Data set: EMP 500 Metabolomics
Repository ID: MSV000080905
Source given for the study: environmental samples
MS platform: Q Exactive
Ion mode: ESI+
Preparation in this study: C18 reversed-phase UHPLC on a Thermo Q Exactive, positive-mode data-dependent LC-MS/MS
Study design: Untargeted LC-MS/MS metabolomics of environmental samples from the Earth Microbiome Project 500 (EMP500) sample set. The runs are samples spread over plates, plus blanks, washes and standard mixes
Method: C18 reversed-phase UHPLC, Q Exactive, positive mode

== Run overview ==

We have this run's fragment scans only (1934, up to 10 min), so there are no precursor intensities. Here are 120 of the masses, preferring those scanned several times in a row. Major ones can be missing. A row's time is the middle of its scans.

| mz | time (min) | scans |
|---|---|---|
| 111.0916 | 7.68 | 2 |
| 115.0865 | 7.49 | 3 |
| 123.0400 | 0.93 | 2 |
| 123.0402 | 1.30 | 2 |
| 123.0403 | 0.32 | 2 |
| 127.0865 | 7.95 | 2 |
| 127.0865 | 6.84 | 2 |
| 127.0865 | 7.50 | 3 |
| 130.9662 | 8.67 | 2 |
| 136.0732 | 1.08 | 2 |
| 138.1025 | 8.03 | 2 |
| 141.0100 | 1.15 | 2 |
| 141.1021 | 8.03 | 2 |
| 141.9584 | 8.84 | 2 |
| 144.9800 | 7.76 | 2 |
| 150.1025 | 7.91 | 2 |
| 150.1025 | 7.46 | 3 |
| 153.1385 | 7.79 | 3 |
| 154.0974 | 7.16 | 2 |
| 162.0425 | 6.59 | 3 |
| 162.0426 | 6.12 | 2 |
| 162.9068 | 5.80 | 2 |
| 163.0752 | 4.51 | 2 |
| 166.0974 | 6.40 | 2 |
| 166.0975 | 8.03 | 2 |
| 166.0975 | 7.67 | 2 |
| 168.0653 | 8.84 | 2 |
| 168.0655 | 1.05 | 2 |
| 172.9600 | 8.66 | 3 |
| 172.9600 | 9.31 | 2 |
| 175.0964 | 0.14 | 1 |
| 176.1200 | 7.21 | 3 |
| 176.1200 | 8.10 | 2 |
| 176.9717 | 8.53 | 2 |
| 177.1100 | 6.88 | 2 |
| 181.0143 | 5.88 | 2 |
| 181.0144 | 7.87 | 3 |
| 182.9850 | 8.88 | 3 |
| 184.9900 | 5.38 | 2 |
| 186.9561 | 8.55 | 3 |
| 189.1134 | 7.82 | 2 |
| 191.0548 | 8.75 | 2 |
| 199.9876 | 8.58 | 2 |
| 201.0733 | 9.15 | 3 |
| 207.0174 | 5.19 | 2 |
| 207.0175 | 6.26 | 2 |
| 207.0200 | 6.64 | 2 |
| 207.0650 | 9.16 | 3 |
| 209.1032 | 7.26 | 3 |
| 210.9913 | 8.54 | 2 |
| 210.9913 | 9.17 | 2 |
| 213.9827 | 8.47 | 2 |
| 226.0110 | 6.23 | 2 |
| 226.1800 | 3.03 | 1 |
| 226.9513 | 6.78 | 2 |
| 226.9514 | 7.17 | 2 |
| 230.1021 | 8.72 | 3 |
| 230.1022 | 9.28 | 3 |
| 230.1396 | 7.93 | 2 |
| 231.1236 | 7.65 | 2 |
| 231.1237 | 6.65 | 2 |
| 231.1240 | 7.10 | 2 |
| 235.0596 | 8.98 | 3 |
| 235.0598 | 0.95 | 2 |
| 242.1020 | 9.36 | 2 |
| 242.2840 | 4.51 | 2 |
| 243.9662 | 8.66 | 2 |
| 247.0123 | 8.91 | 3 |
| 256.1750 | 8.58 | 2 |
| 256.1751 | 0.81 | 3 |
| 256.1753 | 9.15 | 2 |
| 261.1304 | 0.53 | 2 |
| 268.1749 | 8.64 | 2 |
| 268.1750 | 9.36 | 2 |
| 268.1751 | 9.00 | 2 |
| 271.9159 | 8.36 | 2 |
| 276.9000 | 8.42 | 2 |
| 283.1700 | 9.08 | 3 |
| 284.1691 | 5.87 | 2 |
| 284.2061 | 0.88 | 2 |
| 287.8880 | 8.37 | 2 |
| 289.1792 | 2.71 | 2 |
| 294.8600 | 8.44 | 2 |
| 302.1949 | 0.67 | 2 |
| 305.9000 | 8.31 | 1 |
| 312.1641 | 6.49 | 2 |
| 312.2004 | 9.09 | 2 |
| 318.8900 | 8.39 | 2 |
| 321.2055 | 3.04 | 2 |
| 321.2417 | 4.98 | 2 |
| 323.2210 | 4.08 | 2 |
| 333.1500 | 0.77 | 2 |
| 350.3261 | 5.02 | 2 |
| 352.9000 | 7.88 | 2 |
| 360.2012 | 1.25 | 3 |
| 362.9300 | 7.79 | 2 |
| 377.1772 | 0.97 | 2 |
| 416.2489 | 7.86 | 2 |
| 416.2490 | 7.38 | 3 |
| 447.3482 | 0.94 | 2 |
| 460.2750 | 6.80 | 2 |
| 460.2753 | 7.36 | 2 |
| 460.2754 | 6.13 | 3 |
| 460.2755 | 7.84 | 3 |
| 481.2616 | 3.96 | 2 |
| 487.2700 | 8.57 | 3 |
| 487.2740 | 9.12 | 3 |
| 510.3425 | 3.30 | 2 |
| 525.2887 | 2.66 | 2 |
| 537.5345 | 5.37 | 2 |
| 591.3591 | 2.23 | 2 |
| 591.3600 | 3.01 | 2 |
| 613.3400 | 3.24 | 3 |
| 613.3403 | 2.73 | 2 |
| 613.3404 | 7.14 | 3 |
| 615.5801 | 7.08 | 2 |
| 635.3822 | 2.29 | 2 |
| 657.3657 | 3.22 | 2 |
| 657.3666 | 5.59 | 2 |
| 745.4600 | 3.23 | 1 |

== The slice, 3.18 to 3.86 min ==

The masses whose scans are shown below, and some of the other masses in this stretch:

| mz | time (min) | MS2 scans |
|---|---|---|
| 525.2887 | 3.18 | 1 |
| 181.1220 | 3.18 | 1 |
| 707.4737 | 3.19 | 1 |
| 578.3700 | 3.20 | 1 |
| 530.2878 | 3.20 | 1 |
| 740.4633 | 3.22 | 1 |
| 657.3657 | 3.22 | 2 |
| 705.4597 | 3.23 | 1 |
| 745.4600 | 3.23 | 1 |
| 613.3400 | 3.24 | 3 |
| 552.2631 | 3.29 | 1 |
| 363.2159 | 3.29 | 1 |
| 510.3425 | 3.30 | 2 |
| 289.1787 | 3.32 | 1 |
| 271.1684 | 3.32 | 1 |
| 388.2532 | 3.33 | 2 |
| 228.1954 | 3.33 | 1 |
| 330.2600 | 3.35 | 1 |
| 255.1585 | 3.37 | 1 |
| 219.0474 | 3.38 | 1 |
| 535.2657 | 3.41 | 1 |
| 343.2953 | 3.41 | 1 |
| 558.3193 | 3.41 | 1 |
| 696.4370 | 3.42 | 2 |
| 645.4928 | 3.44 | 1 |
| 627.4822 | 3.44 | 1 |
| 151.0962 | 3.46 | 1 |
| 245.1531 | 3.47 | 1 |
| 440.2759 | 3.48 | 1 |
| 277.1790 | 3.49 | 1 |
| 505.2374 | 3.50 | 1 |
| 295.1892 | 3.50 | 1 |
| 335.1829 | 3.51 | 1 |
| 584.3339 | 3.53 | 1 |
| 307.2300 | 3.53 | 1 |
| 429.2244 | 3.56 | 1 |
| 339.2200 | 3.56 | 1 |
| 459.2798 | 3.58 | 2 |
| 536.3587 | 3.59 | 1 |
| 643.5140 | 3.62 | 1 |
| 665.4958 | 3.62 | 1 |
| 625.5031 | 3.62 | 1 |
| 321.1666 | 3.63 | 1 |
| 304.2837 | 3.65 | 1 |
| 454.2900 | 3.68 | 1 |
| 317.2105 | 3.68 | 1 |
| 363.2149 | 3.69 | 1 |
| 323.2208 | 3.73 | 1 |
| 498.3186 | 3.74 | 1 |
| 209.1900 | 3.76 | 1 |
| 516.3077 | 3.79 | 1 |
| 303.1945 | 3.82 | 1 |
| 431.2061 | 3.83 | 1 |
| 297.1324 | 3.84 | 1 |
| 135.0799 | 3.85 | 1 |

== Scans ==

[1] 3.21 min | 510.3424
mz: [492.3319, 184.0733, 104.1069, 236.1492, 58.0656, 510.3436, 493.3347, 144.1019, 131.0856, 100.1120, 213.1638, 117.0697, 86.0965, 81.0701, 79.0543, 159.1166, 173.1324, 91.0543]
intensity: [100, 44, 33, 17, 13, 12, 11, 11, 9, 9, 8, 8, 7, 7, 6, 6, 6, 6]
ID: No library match. No formula scored well. Precursor loses H2O to 492.3319. Fragments with one fitting formula: 173.1324 C13H17+, 159.1166 C12H15+, 144.1019 C7H14NO2+, 131.0856 C10H11+, 117.0697 C9H9+, 104.1069 C5H14NO+, 100.1120 C6H14N+, 91.0543 C7H7+, 86.0965 C5H12N+, 81.0701 C6H9+, 79.0543 C6H7+, 58.0656 C3H8N+.

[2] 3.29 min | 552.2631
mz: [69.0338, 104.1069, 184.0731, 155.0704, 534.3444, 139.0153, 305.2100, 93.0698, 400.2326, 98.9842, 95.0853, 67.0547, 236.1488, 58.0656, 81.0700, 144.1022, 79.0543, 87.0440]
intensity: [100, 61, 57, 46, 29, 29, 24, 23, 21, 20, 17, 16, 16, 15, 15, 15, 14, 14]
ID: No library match. Formula candidates: C28H44NO6P2+ 0.17. Fragments with one fitting formula: 155.0704 C8H11O3+, 144.1022 C7H14NO2+, 104.1069 C5H14NO+, 95.0853 C7H11+, 93.0698 C7H9+, 87.0440 C4H7O2+, 81.0700 C6H9+, 79.0543 C6H7+, 69.0338 C4H5O+, 67.0547 C5H7+, 58.0656 C3H8N+.

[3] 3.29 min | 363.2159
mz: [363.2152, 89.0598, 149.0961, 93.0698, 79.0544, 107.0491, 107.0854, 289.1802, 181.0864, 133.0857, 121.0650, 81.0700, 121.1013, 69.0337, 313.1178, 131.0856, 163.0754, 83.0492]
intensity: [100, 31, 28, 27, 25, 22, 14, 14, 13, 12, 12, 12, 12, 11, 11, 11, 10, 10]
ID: C21H31O5+; most likely C21H30O5 as [M+H]+. No structure assigned.
Assigned peaks:
  69.0337 C4H5O+
  79.0544 C6H7+
  81.0700 C6H9+
  83.0492 C5H7O+
  93.0698 C7H9+
  107.0491 C7H7O+
  107.0854 C8H11+
  121.0650 C8H9O+
  121.1013 C9H13+
  131.0856 C10H11+
  149.0961 C10H13O+
  163.0754 C10H11O2+
  181.0864 C10H13O3+ loss of C11H18O2
  289.1802 C18H25O3+ loss of C3H6O2
  363.2152 C21H31O5+ (precursor)

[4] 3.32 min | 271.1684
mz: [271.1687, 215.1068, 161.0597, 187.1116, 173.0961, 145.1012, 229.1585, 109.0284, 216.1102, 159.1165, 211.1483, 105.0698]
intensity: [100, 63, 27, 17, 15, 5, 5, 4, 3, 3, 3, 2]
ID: Ion formula C18H23O2+; adduct and structure open.
Assigned peaks:
  109.0284 C6H5O2+ loss of C12H18
  145.1012 C11H13+ loss of C7H10O2
  159.1165 C12H15+ loss of C6H8O2
  161.0597 C10H9O2+ loss of C8H14
  173.0961 C12H13O+ loss of C6H10O
  187.1116 C13H15O+ loss of C5H8O
  211.1483 C16H19+ loss of C2H4O2
  215.1068 C14H15O2+ loss of C4H8
  229.1585 C16H21O+ loss of C2H2O
  271.1687 C18H23O2+ (precursor)

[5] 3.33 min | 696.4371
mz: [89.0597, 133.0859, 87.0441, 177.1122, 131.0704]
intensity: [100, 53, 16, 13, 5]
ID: Likely HO-PEG15-OH, OCCOCCOCCOCCOCCOCCOCCOCCOCCOCCOCCOCCOCCOCCOCCO (C30H62O16, [M+NH4]+).
Assigned peaks:
  87.0441 C4H7O2+
  89.0597 C4H9O2+
  131.0704 C6H11O3+
  177.1122 C8H17O4+
Chance of each structure for C30H62O16 [M+NH4]+:
  HO-PEG15-OH, OCCOCCOCCOCCOCCOCCOCCOCCOCCOCCOCCOCCOCCOCCOCCO 89%
  not listed 11%

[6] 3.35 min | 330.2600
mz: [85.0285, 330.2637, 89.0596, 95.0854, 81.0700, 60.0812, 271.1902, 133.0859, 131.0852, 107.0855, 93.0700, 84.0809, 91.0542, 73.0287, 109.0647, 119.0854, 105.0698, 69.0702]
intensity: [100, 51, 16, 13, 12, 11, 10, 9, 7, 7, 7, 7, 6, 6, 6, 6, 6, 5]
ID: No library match. No formula scored well. Fragments with one fitting formula: 119.0854 C9H11+, 109.0647 C7H9O+, 107.0855 C8H11+, 105.0698 C8H9+, 95.0854 C7H11+, 93.0700 C7H9+, 91.0542 C7H7+, 89.0596 C4H9O2+, 85.0285 C4H5O2+, 84.0809 C5H10N+, 81.0700 C6H9+, 73.0287 C3H5O2+, 69.0702 C5H9+, 60.0812 C3H10N+.

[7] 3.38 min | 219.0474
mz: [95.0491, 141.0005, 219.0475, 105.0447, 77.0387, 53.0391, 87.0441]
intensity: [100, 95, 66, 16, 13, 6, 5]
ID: Level 2: Diphenylsulfone | C12H10O2S | [M+H]+ | O=S(=O)(c1ccccc1)c1ccccc1.
Assigned peaks:
  53.0391 C4H5+ loss of C8H6O2S
  77.0387 C6H5+ phenyl
  95.0491 C6H7O+ loss of C6H4OS
  141.0005 C6H5O2S+ loss of C6H6
  219.0475 C12H11O2S+ (precursor)

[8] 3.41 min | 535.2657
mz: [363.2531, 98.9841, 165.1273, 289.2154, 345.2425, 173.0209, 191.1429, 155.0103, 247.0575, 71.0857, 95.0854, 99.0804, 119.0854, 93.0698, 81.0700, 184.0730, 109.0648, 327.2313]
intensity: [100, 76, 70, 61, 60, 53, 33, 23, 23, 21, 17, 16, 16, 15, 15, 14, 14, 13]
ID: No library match. No formula scored well. Fragments with one fitting formula: 165.1273 C11H17O+, 119.0854 C9H11+, 109.0648 C7H9O+, 99.0804 C6H11O+, 95.0854 C7H11+, 93.0698 C7H9+, 81.0700 C6H9+, 71.0857 C5H11+.

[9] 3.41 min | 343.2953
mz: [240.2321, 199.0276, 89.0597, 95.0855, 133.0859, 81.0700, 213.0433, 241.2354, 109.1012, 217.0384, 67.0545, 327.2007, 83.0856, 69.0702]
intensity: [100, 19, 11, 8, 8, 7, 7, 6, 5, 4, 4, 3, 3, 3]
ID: Ion formula C19H39N2O3+; adduct and structure open.
Assigned peaks:
  67.0545 C5H7+
  81.0700 C6H9+
  95.0855 C7H11+
  109.1012 C8H13+
  240.2321 C15H30NO+ loss of C4H9NO2

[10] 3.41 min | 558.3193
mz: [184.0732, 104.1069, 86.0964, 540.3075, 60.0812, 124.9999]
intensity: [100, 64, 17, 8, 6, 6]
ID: Tentatively the lipid LPC 20:5;O (C28H48NO8P, [M+H]+).
Assigned peaks:
  60.0812 C3H10N+
  86.0964 C5H12N+
  104.1069 C5H14NO+
  124.9999 C2H6O4P+
  184.0732 C5H15NO4P+
  540.3075 C28H47NO7P+ loss of H2O

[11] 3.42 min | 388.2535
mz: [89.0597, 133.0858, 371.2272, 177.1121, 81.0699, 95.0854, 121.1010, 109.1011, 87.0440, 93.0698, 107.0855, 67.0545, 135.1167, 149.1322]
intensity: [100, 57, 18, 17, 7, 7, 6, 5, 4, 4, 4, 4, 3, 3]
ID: Likely Octaethylene glycol, OCCOCCOCCOCCOCCOCCOCCOCCO (C16H34O9, [M+NH4]+).
Assigned peaks:
  81.0699 C6H9+
  87.0440 C4H7O2+
  89.0597 C4H9O2+
  95.0854 C7H11+
  109.1011 C8H13+
  121.1010 C9H13+
  177.1121 C8H17O4+
  371.2272 C16H35O9+ loss of NH3
Chance of each structure for C16H34O9 [M+NH4]+:
  Octaethylene glycol, OCCOCCOCCOCCOCCOCCOCCOCCO 87%
  not listed 13%

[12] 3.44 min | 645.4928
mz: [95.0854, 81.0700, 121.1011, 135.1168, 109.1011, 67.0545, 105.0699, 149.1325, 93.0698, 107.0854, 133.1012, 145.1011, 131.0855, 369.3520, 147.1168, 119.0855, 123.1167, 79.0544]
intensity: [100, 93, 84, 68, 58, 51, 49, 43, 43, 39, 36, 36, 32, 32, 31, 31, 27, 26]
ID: Ion formula probably C36H69O9+. Another ion of the same compound would help confirm this.
Assigned peaks:
  67.0545 C5H7+
  79.0544 C6H7+
  81.0700 C6H9+
  93.0698 C7H9+
  95.0854 C7H11+
  105.0699 C8H9+
  107.0854 C8H11+
  109.1011 C8H13+
  119.0855 C9H11+
  121.1011 C9H13+
  123.1167 C9H15+
  131.0855 C10H11+
  135.1168 C10H15+
  145.1011 C11H13+
  147.1168 C11H15+
  149.1325 C11H17+

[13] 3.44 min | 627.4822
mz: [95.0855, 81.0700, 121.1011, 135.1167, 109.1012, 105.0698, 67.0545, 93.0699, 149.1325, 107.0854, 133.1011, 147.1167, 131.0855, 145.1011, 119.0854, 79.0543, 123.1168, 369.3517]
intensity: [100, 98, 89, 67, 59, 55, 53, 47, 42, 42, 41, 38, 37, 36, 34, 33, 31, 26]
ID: C36H67O8+; most likely C36H66O8 as [M+H]+. No structure assigned.
Assigned peaks:
  67.0545 C5H7+
  79.0543 C6H7+
  81.0700 C6H9+
  93.0699 C7H9+
  95.0855 C7H11+
  105.0698 C8H9+
  107.0854 C8H11+
  109.1012 C8H13+
  119.0854 C9H11+
  121.1011 C9H13+
  123.1168 C9H15+
  131.0855 C10H11+
  135.1167 C10H15+
  145.1011 C11H13+
  147.1167 C11H15+
  149.1325 C11H17+

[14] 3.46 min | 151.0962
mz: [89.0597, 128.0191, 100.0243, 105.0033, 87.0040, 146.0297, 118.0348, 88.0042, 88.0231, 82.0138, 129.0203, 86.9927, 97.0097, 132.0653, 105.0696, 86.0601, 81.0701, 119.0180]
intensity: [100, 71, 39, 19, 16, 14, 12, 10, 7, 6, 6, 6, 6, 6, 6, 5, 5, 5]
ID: Likely Triethylene glycol, OCCOCCOCCO (C6H14O4, [M+H]+). Some main peaks are unassigned, so the spectrum may be mixed.

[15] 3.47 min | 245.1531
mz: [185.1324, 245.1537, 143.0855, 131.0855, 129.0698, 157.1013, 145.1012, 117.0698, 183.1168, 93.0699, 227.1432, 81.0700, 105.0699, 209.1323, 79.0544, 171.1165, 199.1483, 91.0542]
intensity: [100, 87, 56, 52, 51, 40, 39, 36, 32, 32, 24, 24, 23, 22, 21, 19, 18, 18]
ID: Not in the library, but it fragments like Dehydrocostus lactone (C=C1C(=O)OC2C1CCC(=C)C1CCC(=C)C12) offset by +14.0157 = +CH2. That gives C16H20O2 ([M+H]+). Probably one more CH2 (methylated form or homolog); the site is not known. The link is tentative.
Assigned peaks:
  79.0544 C6H7+ loss of C10H14O2
  81.0700 C6H9+ loss of C10H12O2
  91.0542 C7H7+ loss of C9H14O2
  93.0699 C7H9+ loss of C9H12O2
  105.0699 C8H9+ loss of C8H12O2
  117.0698 C9H9+ loss of C7H12O2
  129.0698 C10H9+ loss of C6H12O2
  131.0855 C10H11+ loss of C6H10O2
  143.0855 C11H11+ loss of C5H10O2
  145.1012 C11H13+ loss of C5H8O2
  157.1013 C12H13+ loss of C4H8O2
  171.1165 C13H15+ loss of C3H6O2
  183.1168 C14H15+ loss of C2H6O2
  185.1324 C14H17+ loss of C2H4O2
  199.1483 C15H19+ loss of CH2O2
  209.1323 C16H17+ loss of 2 H2O
  227.1432 C16H19O+ loss of H2O
  245.1537 C16H21O2+ (precursor)

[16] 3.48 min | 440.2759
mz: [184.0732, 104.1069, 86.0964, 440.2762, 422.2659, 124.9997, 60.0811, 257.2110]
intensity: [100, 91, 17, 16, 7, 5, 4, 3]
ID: Lipid: LPC 12:0 (C20H42NO7P, [M+H]+).
Assigned peaks:
  86.0964 C5H12N+
  104.1069 C5H14NO+
  124.9997 C2H6O4P+
  184.0732 C5H15NO4P+
  422.2659 C20H41NO6P+ loss of H2O
  440.2762 C20H43NO7P+ (precursor)

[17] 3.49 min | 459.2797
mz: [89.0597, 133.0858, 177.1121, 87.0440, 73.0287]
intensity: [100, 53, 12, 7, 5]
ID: Tentatively decaethylene glycol, OCCOCCOCCOCCOCCOCCOCCOCCOCCOCCO (C20H42O11, [M+H]+).
Assigned peaks:
  73.0287 C3H5O2+
  87.0440 C4H7O2+
  89.0597 C4H9O2+
  177.1121 C8H17O4+
Chance of each structure for C20H42O11 [M+H]+:
  decaethylene glycol, OCCOCCOCCOCCOCCOCCOCCOCCOCCOCCO 67%
  not listed 33%

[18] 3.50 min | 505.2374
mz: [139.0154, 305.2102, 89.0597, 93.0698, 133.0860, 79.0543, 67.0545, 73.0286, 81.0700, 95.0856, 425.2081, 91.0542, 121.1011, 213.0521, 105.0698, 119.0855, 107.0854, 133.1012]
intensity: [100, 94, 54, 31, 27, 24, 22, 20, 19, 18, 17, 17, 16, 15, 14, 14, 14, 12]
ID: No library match. No formula scored well. Fragments with one fitting formula: 121.1011 C9H13+, 119.0855 C9H11+, 107.0854 C8H11+, 105.0698 C8H9+, 95.0856 C7H11+, 93.0698 C7H9+, 91.0542 C7H7+, 89.0597 C4H9O2+, 81.0700 C6H9+, 79.0543 C6H7+, 73.0286 C3H5O2+, 67.0545 C5H7+.

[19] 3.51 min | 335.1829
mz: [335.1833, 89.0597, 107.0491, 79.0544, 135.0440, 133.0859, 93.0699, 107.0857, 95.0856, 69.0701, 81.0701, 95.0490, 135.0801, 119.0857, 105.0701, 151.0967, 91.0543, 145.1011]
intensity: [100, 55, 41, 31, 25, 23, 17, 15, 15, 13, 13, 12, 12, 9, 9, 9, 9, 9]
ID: C17H28NaO5+; most likely C17H28O5 as [M+Na]+. No structure assigned. This scan alone may not settle the call.
Assigned peaks:
  69.0701 C5H9+
  79.0544 C6H7+
  81.0701 C6H9+
  91.0543 C7H7+
  93.0699 C7H9+
  95.0490 C6H7O+
  95.0856 C7H11+
  105.0701 C8H9+
  107.0491 C7H7O+
  107.0857 C8H11+
  119.0857 C9H11+
  135.0440 C8H7O2+
  135.0801 C9H11O+
  145.1011 C11H13+
  151.0967 C6H15O4+ loss of C11H13NaO
  335.1833 C17H28NaO5+ (precursor)

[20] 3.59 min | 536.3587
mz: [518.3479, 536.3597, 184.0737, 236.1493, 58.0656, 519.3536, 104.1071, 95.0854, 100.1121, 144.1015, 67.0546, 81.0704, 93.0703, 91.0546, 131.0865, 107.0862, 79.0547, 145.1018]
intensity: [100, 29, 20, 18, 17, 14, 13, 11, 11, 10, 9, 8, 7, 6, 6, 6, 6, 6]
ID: C30H50NO7+; most likely C30H49NO7 as [M+H]+. No structure assigned.
Assigned peaks:
  58.0656 C3H8N+
  67.0546 C5H7+
  79.0547 C6H7+
  81.0704 C6H9+
  91.0546 C7H7+
  93.0703 C7H9+
  95.0854 C7H11+
  100.1121 C6H14N+
  104.1071 C5H14NO+
  107.0862 C8H11+
  131.0865 C10H11+
  144.1015 C7H14NO2+
  145.1018 C11H13+
  236.1493 C10H22NO5+
  518.3479 C30H48NO6+ loss of H2O
  536.3597 C30H50NO7+ (precursor)

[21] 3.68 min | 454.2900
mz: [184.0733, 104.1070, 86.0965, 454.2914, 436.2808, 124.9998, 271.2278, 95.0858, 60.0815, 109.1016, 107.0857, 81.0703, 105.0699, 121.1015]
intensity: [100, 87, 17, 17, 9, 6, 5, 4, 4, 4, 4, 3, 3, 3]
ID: LPC 13:0, C21H44NO7P, [M+H]+; lysophosphatidylcholine by its class-specific fragments.
Assigned peaks:
  60.0815 C3H10N+
  86.0965 C5H12N+
  95.0858 C7H11+
  104.1070 C5H14NO+
  124.9998 C2H6O4P+
  184.0733 C5H15NO4P+
  271.2278 C16H31O3+ loss of C5H14NO4P
  436.2808 C21H43NO6P+ loss of H2O
  454.2914 C21H45NO7P+ (precursor)

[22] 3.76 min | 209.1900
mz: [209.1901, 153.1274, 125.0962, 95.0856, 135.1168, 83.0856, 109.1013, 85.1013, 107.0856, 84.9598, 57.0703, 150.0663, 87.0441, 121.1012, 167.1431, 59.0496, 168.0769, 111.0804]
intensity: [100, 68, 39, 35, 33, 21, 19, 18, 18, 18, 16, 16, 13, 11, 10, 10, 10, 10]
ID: Ion formula C14H25O+; adduct and structure open.
Assigned peaks:
  57.0703 C4H9+ loss of C10H16O
  59.0496 C3H7O+ loss of C11H18
  83.0856 C6H11+ loss of C8H14O
  85.1013 C6H13+ loss of C8H12O
  95.0856 C7H11+ loss of C7H14O
  107.0856 C8H11+ loss of C6H14O
  109.1013 C8H13+ loss of C6H12O
  111.0804 C7H11O+ loss of C7H14
  121.1012 C9H13+ loss of C5H12O
  125.0962 C8H13O+ loss of C6H12
  135.1168 C10H15+ loss of C4H10O
  153.1274 C10H17O+ loss of C4H8
  167.1431 C11H19O+ loss of C3H6
  209.1901 C14H25O+ (precursor)

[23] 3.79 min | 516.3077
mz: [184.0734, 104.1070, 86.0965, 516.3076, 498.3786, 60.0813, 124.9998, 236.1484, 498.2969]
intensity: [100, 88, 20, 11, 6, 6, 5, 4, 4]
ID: Fragments are those of a lysophosphatidylcholine. Mass fits LPC 18:4, C26H46NO7P, as [M+H]+.
Assigned peaks:
  60.0813 C3H10N+
  86.0965 C5H12N+
  104.1070 C5H14NO+
  124.9998 C2H6O4P+
  184.0734 C5H15NO4P+
  498.2969 C26H45NO6P+ loss of H2O
  516.3076 C26H47NO7P+ (precursor)

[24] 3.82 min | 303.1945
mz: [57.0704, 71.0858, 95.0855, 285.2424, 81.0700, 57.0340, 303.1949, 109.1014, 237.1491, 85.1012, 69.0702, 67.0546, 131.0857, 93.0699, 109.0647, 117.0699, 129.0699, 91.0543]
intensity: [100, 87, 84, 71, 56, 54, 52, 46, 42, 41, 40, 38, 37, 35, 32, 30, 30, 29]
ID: Ion formula probably C19H27O3+.
Assigned peaks:
  57.0340 C3H5O+
  57.0704 C4H9+
  67.0546 C5H7+
  69.0702 C5H9+
  71.0858 C5H11+
  81.0700 C6H9+
  85.1012 C6H13+
  91.0543 C7H7+
  93.0699 C7H9+
  95.0855 C7H11+
  109.0647 C7H9O+ loss of C12H18O2
  109.1014 C8H13+ loss of C11H14O3
  117.0699 C9H9+ loss of C10H18O3
  129.0699 C10H9+ loss of C9H18O3
  131.0857 C10H11+ loss of C9H16O3
  237.1491 C14H21O3+ loss of C5H6
  303.1949 C19H27O3+ (precursor)

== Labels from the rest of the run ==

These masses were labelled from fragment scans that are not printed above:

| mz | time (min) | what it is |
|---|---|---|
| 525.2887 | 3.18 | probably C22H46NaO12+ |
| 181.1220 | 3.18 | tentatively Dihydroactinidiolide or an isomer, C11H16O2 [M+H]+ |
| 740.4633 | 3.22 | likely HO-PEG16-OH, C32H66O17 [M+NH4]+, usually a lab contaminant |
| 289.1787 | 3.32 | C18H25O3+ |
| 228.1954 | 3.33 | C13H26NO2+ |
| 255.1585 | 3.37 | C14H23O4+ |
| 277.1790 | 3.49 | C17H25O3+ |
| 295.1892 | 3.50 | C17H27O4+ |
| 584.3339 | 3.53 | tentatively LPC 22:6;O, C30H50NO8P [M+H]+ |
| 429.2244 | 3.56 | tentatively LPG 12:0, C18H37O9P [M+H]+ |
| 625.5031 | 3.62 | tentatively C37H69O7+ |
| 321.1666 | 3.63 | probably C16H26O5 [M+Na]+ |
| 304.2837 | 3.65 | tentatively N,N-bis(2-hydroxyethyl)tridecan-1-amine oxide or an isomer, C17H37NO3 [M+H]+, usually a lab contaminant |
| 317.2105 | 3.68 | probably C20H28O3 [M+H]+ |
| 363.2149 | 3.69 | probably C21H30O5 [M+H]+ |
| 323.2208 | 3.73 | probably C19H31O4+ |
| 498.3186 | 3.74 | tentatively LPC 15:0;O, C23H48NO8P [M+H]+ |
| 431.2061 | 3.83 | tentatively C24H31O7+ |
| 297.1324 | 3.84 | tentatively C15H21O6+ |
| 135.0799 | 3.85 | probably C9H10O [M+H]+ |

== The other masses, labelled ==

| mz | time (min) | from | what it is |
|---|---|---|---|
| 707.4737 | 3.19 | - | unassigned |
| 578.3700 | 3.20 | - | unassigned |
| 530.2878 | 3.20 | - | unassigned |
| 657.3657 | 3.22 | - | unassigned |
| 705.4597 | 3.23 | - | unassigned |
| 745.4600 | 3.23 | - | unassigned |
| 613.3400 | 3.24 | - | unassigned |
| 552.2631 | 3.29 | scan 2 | unassigned |
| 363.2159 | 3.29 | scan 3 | probably C21H30O5 [M+H]+ |
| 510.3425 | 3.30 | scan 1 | unassigned |
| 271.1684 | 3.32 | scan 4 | C18H23O2+ |
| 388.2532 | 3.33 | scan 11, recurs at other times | likely Octaethylene glycol, C16H34O9 [M+NH4]+, usually a lab contaminant (perhaps background, or a peak's tail) |
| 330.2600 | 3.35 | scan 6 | unassigned |
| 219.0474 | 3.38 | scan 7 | putatively Diphenylsulfone, C12H10O2S [M+H]+, usually a lab contaminant |
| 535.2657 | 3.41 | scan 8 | unassigned |
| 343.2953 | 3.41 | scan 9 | C19H39N2O3+ |
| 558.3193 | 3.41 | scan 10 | tentatively LPC 20:5;O, C28H48NO8P [M+H]+ |
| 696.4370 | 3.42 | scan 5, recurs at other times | likely HO-PEG15-OH, C30H62O16 [M+NH4]+, usually a lab contaminant (perhaps background, or a peak's tail) |
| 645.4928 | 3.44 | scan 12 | tentatively C36H69O9+ |
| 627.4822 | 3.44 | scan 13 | probably C36H66O8 [M+H]+ |
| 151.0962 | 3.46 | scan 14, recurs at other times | likely Triethylene glycol, C6H14O4 [M+H]+ (the spectrum may be mixed), usually a lab contaminant (perhaps background, or a peak's tail) |
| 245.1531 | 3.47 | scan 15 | probably C16H20O2 [M+H]+ |
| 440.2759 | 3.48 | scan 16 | LPC 12:0, C20H42NO7P [M+H]+ |
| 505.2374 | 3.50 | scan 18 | unassigned |
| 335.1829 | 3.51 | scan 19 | probably C17H28O5 [M+Na]+ |
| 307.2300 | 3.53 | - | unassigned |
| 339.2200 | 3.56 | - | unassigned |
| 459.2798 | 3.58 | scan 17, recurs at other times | tentatively decaethylene glycol, C20H42O11 [M+H]+, usually a lab contaminant (perhaps background, or a peak's tail) |
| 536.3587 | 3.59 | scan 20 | probably C30H49NO7 [M+H]+ |
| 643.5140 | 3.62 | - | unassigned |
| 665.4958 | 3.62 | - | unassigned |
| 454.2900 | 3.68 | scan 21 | LPC 13:0, C21H44NO7P [M+H]+ |
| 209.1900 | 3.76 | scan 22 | C14H25O+ |
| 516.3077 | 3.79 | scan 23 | LPC 18:4, C26H46NO7P [M+H]+ |
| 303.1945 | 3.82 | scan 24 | tentatively C19H27O3+ |